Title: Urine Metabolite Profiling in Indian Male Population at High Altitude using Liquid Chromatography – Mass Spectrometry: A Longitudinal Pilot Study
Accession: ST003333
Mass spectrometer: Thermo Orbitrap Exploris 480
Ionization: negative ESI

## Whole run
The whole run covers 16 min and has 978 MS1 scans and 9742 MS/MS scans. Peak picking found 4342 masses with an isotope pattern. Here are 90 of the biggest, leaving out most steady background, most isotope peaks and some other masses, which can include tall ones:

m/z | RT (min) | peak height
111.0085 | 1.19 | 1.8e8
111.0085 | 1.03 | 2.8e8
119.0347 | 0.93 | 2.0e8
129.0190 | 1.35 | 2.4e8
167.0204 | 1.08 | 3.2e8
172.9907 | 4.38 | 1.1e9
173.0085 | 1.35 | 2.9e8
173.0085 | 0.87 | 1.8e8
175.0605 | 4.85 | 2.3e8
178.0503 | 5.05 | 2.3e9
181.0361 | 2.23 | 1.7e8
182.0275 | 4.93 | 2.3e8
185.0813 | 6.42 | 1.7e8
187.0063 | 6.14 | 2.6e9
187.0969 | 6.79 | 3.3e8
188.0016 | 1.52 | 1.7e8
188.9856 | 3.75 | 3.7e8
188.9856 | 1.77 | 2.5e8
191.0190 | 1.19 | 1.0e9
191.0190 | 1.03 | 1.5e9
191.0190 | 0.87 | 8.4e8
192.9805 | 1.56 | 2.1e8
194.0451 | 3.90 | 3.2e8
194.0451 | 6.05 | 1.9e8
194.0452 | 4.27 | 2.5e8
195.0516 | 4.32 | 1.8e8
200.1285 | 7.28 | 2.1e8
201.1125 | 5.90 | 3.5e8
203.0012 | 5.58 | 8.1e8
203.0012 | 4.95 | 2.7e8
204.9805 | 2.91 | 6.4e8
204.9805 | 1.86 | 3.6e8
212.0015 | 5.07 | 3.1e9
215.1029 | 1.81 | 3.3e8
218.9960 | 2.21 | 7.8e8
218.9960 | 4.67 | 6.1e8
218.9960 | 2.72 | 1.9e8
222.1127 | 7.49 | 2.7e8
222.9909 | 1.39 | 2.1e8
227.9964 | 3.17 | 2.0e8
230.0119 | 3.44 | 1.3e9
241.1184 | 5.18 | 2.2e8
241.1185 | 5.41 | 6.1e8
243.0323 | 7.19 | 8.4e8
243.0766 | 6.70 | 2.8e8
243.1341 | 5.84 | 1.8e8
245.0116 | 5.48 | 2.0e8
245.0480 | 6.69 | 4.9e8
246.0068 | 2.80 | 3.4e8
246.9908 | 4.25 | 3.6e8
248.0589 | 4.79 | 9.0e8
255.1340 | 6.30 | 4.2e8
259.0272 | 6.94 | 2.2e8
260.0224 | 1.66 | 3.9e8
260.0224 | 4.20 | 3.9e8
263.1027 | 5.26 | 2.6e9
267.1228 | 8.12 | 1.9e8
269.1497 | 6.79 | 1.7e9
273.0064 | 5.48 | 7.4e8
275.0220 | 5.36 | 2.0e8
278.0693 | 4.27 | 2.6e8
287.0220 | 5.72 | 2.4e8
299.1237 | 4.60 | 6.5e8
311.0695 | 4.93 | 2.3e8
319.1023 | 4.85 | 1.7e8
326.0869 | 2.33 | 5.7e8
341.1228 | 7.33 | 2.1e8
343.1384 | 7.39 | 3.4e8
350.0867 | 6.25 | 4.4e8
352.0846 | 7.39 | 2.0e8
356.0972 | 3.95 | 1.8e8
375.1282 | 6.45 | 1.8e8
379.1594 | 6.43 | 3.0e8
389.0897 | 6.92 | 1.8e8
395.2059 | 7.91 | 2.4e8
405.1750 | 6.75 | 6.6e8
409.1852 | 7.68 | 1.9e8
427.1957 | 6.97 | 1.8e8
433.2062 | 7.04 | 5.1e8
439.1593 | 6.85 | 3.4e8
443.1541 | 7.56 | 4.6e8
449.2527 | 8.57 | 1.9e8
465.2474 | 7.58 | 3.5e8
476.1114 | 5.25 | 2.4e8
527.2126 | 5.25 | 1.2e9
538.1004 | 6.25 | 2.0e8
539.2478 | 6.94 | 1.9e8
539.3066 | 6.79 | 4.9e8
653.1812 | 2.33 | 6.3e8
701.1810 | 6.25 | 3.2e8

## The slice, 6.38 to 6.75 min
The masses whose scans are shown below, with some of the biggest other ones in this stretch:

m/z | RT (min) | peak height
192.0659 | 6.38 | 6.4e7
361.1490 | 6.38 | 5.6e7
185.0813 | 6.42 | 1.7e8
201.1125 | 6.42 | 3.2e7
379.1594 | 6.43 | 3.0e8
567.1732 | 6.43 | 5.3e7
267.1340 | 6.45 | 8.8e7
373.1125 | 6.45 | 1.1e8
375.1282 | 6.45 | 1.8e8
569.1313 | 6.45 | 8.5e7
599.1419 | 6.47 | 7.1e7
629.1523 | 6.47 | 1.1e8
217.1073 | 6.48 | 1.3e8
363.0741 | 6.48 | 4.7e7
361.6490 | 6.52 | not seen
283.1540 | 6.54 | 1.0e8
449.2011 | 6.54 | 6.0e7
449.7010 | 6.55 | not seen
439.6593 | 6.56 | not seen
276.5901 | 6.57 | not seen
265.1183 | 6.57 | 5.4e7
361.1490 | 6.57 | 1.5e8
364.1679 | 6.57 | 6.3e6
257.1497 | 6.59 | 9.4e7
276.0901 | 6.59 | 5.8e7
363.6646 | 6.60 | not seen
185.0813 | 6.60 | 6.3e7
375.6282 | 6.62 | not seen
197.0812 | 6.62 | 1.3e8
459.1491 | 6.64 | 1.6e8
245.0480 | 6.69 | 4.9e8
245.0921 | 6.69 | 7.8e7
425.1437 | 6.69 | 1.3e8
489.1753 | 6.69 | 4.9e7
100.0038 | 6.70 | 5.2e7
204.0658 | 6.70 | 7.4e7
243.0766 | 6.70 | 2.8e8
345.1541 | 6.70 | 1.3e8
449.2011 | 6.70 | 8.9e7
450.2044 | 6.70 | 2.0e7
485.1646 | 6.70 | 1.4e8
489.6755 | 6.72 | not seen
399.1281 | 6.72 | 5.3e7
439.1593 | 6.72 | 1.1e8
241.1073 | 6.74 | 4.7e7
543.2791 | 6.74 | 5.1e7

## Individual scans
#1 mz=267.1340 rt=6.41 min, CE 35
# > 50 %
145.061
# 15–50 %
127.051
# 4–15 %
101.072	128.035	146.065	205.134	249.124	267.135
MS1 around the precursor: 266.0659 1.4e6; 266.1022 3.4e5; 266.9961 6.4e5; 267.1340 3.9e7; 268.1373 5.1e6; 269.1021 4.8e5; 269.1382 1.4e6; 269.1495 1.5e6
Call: C13H19N2O4-; most likely C13H20N2O4 as [M-H]-. No structure assigned. Likely class: Carboxylic acids and derivatives.
Peak formulas, by exact mass:
- 267.135: C13H19N2O4- (precursor)
- 249.124: C13H17N2O3-
- 205.134: C12H17N2O-
- 145.061: C5H9N2O3-
- 128.035: C5H6NO3-
- 127.051: C5H7N2O2-
- 101.072: C4H9N2O-

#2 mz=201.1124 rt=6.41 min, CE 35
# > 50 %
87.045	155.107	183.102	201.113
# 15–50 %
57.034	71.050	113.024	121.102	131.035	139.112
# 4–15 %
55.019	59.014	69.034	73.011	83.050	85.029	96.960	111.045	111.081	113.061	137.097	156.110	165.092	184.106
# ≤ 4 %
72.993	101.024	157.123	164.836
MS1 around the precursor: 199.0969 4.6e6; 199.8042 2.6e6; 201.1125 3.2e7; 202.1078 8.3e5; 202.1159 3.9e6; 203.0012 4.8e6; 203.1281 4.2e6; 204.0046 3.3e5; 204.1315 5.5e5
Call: Ion formula C10H17O4-; adduct and structure open.
Peak formulas, by exact mass:
- 201.113: C10H17O4- (precursor)
- 183.102: C10H15O3-
- 165.092: C10H13O2-
- 157.123: C9H17O2-
- 155.107: C9H15O2-
- 139.112: C9H15O-
- 137.097: C9H13O-
- 131.035: C5H7O4-
- 121.102: C9H13-
- 113.061: C6H9O2-
- 113.024: C5H5O3-
- 111.081: C7H11O-
- 111.045: C6H7O2-
- 101.024: C4H5O3-
- 87.045: C4H7O2-
- 85.029: C4H5O2-
- 83.050: C5H7O-
- 72.993: C2HO3-
- 71.050: C4H7O-
- 69.034: C4H5O-
- 59.014: C2H3O2-
- 57.034: C3H5O-
- 55.019: C3H3O-

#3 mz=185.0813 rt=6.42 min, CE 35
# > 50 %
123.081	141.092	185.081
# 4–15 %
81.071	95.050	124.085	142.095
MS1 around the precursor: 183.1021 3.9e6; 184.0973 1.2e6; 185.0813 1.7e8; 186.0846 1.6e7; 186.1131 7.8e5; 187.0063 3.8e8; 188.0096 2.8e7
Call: C9H13O4-; most likely C9H14O4 as [M-H]-. No structure assigned.
Peak formulas, by exact mass:
- 185.081: C9H13O4- (precursor)
- 141.092: C8H13O2-
- 123.081: C8H11O-
- 95.050: C6H7O-
- 81.071: C6H9-

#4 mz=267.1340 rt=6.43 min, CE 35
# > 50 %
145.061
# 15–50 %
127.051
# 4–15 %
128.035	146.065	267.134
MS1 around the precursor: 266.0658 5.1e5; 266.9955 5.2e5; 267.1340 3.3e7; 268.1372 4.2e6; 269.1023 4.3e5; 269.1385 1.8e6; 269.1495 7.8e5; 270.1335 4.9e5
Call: C13H19N2O4-; most likely C13H20N2O4 as [M-H]-. No structure assigned. Likely class: Carboxylic acids and derivatives.
Peak formulas, by exact mass:
- 267.134: C13H19N2O4- (precursor)
- 145.061: C5H9N2O3-
- 128.035: C5H6NO3-
- 127.051: C5H7N2O2-

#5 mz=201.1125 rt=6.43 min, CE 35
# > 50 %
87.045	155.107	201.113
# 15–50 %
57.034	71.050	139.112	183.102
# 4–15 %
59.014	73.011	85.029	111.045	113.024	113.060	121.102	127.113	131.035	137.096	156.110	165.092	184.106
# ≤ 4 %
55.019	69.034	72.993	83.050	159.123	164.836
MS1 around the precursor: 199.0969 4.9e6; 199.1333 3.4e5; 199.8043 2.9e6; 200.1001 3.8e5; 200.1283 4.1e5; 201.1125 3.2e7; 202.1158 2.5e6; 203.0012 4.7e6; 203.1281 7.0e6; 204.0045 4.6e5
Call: Ion formula C10H17O4-; adduct and structure open.
Peak formulas, by exact mass:
- 201.113: C10H17O4- (precursor)
- 183.102: C10H15O3-
- 165.092: C10H13O2-
- 155.107: C9H15O2-
- 139.112: C9H15O-
- 137.096: C9H13O-
- 131.035: C5H7O4-
- 127.113: C8H15O-
- 121.102: C9H13-
- 113.060: C6H9O2-
- 113.024: C5H5O3-
- 111.045: C6H7O2-
- 87.045: C4H7O2-
- 85.029: C4H5O2-
- 83.050: C5H7O-
- 72.993: C2HO3-
- 71.050: C4H7O-
- 69.034: C4H5O-
- 59.014: C2H3O2-
- 57.034: C3H5O-
- 55.019: C3H3O-

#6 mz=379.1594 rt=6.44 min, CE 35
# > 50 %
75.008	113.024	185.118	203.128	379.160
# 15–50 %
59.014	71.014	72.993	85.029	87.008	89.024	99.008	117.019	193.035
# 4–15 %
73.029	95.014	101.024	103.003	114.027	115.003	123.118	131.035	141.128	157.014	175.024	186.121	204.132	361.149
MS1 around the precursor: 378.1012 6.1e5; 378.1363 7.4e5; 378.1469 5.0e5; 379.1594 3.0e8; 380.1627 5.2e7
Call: Ion formula C16H27O10-; adduct and structure open.
Peak formulas, by exact mass:
- 379.160: C16H27O10- (precursor)
- 361.149: C16H25O9-
- 203.128: C10H19O4-
- 193.035: C6H9O7-
- 185.118: C10H17O3-
- 175.024: C6H7O6-
- 157.014: C6H5O5-
- 141.128: C9H17O-
- 131.035: C5H7O4-
- 123.118: C9H15-
- 117.019: C4H5O4-
- 115.003: C4H3O4-
- 113.024: C5H5O3-
- 103.003: C3H3O4-
- 101.024: C4H5O3-
- 99.008: C4H3O3-
- 95.014: C5H3O2-
- 89.024: C3H5O3-
- 87.008: C3H3O3-
- 85.029: C4H5O2-
- 75.008: C2H3O3-
- 73.029: C3H5O2-
- 72.993: C2HO3-
- 71.014: C3H3O2-
- 59.014: C2H3O2-

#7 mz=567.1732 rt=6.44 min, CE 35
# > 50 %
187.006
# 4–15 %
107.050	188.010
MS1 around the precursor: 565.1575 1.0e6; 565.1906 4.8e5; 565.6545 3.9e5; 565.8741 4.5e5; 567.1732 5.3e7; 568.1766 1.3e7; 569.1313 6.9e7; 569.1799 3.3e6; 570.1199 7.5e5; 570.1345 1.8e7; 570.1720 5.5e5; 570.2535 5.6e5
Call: Fragments with one fitting formula: 107.050 C7H7O-. Formula candidates: C33H28FN2O4S-, score 0.48. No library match.

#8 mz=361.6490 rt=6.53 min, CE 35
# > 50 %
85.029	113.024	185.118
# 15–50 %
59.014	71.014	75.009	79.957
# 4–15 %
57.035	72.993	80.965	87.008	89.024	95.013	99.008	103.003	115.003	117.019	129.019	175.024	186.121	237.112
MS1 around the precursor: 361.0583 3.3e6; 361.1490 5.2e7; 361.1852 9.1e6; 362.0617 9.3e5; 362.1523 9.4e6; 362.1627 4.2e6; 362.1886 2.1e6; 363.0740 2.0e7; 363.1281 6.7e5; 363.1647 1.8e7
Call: Fragments with one fitting formula: 129.019 C5H5O4-, 117.019 C4H5O4-, 115.003 C4H3O4-, 113.024 C5H5O3-, 103.003 C3H3O4-, 99.008 C4H3O3-, 95.013 C5H3O2-, 89.024 C3H5O3-, 87.008 C3H3O3-, 85.029 C4H5O2-, 75.009 C2H3O3-, 72.993 C2HO3-, 71.014 C3H3O2-, 59.014 C2H3O2-. Often a marker: 113.024 (hexuronic acid or hexose fragment); isomers are possible. No confident formula. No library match.

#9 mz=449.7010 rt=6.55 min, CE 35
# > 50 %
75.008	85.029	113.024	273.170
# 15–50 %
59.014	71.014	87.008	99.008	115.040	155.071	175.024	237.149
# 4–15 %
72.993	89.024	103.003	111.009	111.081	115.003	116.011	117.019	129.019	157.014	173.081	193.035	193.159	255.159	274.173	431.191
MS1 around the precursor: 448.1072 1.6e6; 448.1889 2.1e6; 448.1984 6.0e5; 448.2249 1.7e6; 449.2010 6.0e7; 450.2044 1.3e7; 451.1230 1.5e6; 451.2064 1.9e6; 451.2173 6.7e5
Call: Fragments with one fitting formula: 173.081 C8H13O4-, 157.014 C6H5O5-, 155.071 C8H11O3-, 129.019 C5H5O4-, 117.019 C4H5O4-, 115.040 C5H7O3-, 115.003 C4H3O4-, 113.024 C5H5O3-, 111.081 C7H11O-, 111.009 C5H3O3-, 103.003 C3H3O4-, 99.008 C4H3O3-, 89.024 C3H5O3-, 87.008 C3H3O3-, 85.029 C4H5O2-, 75.008 C2H3O3-, 72.993 C2HO3-, 71.014 C3H3O2-, 59.014 C2H3O2-. Often a marker: 113.024 (hexuronic acid or hexose fragment); isomers are possible. No confident formula. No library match.

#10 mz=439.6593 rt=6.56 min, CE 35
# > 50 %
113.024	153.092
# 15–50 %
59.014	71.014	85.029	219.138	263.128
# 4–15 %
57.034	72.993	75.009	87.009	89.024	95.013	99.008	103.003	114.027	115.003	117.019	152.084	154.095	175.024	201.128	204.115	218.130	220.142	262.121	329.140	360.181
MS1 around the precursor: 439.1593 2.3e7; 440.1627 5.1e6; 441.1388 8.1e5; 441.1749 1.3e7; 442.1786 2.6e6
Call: Fragments with one fitting formula: 153.092 C9H13O2-, 113.024 C5H5O3-, 103.003 C3H3O4-, 99.008 C4H3O3-, 95.013 C5H3O2-, 89.024 C3H5O3-, 87.009 C3H3O3-, 85.029 C4H5O2-, 75.009 C2H3O3-, 71.014 C3H3O2-, 59.014 C2H3O2-. Often a marker: 113.024 (hexuronic acid or hexose fragment); isomers are possible. No confident formula. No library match.

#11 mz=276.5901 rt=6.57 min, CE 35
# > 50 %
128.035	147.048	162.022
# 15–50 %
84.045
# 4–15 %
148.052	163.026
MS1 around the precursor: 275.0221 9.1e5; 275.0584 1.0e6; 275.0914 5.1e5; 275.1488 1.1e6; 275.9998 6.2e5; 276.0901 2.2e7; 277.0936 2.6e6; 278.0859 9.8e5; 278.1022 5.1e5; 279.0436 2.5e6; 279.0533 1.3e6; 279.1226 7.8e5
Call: No confident formula. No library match.

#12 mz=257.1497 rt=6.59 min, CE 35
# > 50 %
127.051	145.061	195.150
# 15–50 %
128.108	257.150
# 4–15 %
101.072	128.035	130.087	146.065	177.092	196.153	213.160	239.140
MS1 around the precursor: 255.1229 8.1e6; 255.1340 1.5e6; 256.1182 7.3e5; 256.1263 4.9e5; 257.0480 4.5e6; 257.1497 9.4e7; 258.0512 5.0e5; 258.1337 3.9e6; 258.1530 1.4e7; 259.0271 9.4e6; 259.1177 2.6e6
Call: [M-H]- of C12H22N2O4, probably Gln-C7:0, CCCCCCC(=O)NC(CCC(N)=O)C(=O)O. Likely class: Carboxylic acids and derivatives.
Structure candidates for C12H22N2O4 [M-H]-, most likely first:
- 75% Gln-C7:0, CCCCCCC(=O)NC(CCC(N)=O)C(=O)O
- 5% 4-methylhexanoylglutamine, CCC(C)CCC(=O)NC(CCC(N)=O)C(=O)O
- 20% none of these
Peak formulas, by exact mass:
- 257.150: C12H21N2O4- (precursor)
- 239.140: C12H19N2O3-
- 213.160: C11H21N2O2-
- 195.150: C11H19N2O-
- 177.092: C11H13O2-
- 145.061: C5H9N2O3-
- 130.087: C6H12NO2-
- 128.108: C7H14NO-
- 128.035: C5H6NO3-
- 127.051: C5H7N2O2-
- 101.072: C4H9N2O-

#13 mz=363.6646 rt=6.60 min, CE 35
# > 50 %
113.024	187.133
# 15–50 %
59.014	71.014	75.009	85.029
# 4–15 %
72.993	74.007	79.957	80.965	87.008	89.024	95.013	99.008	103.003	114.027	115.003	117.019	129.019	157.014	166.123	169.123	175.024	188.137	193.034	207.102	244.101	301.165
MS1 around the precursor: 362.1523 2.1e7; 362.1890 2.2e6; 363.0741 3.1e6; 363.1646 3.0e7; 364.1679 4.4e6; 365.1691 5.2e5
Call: Fragments with one fitting formula: 157.014 C6H5O5-, 129.019 C5H5O4-, 117.019 C4H5O4-, 115.003 C4H3O4-, 113.024 C5H5O3-, 103.003 C3H3O4-, 99.008 C4H3O3-, 95.013 C5H3O2-, 89.024 C3H5O3-, 87.008 C3H3O3-, 85.029 C4H5O2-, 75.009 C2H3O3-, 72.993 C2HO3-, 71.014 C3H3O2-, 59.014 C2H3O2-. Often a marker: 113.024 (hexuronic acid or hexose fragment); isomers are possible. No confident formula. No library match.

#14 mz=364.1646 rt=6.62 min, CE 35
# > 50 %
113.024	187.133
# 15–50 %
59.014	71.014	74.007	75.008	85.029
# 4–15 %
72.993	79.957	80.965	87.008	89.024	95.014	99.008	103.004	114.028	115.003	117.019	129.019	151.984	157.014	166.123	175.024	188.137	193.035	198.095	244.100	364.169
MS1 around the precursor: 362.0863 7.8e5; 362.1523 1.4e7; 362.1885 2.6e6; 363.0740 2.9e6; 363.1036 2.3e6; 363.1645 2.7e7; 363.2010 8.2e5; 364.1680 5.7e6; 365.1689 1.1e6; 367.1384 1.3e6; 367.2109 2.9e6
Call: Formula candidates: C12H32NO7P2-, score 0.66. Assuming C12H32NO7P2-: fragment formulas: 187.133 C10H19O3-, 166.123 C10H16NO-, 129.019 C5H5O4-, 117.019 C4H5O4-, 115.003 C4H3O4-, 113.024 C5H5O3-, 103.004 C3H3O4-, 99.008 C4H3O3-, 95.014 C5H3O2-, 89.024 C3H5O3-, 87.008 C3H3O3-, 85.029 C4H5O2-, 75.008 C2H3O3-, 72.993 C2HO3-, 71.014 C3H3O2-, 59.014 C2H3O2-. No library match.

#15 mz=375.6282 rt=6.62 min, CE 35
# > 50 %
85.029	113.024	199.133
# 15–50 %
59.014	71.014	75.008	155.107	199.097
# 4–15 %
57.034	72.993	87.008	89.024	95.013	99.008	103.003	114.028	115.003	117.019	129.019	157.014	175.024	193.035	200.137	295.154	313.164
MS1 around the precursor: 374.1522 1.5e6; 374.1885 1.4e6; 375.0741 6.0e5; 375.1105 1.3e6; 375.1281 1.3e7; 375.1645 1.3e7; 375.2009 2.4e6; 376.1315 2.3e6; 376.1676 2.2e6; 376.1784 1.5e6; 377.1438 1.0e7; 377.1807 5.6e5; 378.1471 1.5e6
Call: Fragments with one fitting formula: 157.014 C6H5O5-, 155.107 C9H15O2-, 129.019 C5H5O4-, 117.019 C4H5O4-, 115.003 C4H3O4-, 113.024 C5H5O3-, 103.003 C3H3O4-, 99.008 C4H3O3-, 95.013 C5H3O2-, 89.024 C3H5O3-, 87.008 C3H3O3-, 85.029 C4H5O2-, 75.008 C2H3O3-, 72.993 C2HO3-, 71.014 C3H3O2-, 59.014 C2H3O2-, 57.034 C3H5O-. Often a marker: 113.024 (hexuronic acid or hexose fragment); isomers are possible. No confident formula. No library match.

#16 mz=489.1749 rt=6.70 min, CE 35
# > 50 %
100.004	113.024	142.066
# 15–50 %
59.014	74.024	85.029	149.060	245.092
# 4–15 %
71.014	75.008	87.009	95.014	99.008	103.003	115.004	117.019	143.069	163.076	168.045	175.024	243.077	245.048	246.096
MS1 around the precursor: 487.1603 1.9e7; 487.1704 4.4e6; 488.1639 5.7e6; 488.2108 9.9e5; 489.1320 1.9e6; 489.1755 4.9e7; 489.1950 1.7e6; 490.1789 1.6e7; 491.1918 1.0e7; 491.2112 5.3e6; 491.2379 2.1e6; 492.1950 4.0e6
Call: C25H29O10-; most likely C25H30O10 as [M-H]-. No structure assigned. Much of the strong signal is not assigned to this ion.

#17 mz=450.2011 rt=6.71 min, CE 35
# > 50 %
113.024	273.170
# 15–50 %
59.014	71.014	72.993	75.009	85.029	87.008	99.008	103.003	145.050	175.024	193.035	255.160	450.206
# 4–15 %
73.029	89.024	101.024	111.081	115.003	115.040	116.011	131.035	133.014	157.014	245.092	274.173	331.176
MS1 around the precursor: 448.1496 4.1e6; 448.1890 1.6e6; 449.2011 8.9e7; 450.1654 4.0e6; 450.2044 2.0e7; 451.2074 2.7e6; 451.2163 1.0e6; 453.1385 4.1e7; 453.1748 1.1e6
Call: Fragments with one fitting formula: 157.014 C6H5O5-, 145.050 C6H9O4-, 131.035 C5H7O4-, 115.040 C5H7O3-, 115.003 C4H3O4-, 113.024 C5H5O3-, 111.081 C7H11O-, 103.003 C3H3O4-, 101.024 C4H5O3-, 99.008 C4H3O3-, 89.024 C3H5O3-, 87.008 C3H3O3-, 85.029 C4H5O2-, 75.009 C2H3O3-, 73.029 C3H5O2-, 72.993 C2HO3-, 71.014 C3H3O2-, 59.014 C2H3O2-. Often a marker: 113.024 (hexuronic acid or hexose fragment); isomers are possible. No confident formula. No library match.

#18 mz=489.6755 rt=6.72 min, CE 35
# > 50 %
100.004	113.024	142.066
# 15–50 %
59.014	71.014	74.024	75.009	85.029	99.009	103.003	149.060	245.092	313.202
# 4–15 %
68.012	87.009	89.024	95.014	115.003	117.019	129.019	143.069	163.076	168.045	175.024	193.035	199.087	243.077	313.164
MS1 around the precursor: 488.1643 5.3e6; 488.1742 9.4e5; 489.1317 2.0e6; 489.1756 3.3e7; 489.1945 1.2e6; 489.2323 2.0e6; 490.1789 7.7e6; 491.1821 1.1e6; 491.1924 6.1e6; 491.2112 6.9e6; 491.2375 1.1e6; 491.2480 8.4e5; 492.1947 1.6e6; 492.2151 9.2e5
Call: Fragments with one fitting formula: 142.066 C10H8N-, 129.019 C5H5O4-, 117.019 C4H5O4-, 115.003 C4H3O4-, 113.024 C5H5O3-, 103.003 C3H3O4-, 100.004 C3H2NO3-, 99.009 C4H3O3-, 95.014 C5H3O2-, 89.024 C3H5O3-, 87.009 C3H3O3-, 85.029 C4H5O2-, 75.009 C2H3O3-, 74.024 C2H4NO2-, 71.014 C3H3O2-, 59.014 C2H3O2-. Often a marker: 113.024 (hexuronic acid or hexose fragment), 74.024 (glycinate); isomers are possible. No confident formula. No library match.

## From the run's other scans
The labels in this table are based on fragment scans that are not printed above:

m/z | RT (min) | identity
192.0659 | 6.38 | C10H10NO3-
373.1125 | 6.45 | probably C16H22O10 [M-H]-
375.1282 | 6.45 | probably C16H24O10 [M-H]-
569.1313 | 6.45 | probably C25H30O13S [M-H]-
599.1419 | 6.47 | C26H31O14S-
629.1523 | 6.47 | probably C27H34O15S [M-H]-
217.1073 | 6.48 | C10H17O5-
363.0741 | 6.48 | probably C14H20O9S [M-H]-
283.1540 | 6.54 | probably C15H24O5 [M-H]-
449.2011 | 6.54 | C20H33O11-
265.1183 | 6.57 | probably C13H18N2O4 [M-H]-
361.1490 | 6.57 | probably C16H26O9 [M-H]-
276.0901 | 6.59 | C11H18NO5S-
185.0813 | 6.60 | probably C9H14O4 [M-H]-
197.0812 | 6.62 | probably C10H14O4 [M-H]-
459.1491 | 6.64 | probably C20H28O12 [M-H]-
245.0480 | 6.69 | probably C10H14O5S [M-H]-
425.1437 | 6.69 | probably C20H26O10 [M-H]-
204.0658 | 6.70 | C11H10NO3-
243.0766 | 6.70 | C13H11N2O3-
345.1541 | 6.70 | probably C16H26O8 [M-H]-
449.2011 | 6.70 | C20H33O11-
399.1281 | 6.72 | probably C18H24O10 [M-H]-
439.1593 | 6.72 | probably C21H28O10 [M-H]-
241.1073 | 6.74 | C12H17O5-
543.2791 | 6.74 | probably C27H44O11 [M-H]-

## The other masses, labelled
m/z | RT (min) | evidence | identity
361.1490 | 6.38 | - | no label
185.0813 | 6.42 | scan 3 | probably C9H14O4 [M-H]-
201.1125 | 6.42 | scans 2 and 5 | C10H17O4-
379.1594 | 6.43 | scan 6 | C16H27O10-
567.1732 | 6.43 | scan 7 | no label
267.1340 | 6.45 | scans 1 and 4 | probably C13H20N2O4 [M-H]-
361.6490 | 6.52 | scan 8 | no label
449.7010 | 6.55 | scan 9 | no label
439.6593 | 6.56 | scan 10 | no label
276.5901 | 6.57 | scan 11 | no label
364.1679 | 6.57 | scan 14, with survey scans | probably an isotope peak of 363.1646
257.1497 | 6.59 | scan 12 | likely Gln-C7:0, C12H22N2O4 [M-H]-
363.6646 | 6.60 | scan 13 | no label
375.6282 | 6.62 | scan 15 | no label
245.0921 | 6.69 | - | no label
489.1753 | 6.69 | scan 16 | probably C25H30O10 [M-H]- (the spectrum may be mixed)
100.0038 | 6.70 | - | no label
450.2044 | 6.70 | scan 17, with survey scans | probably an isotope peak of 449.2011
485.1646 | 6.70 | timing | probably [M+HCOO]- of the molecule that gives 439.1593 (C21H28O10)
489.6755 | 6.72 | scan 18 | no label

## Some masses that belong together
- At 6.72 min, 2 masses probably come from one molecule, C21H28O10: 439.1593 [M-H]- and 485.1646 [M+HCOO]-.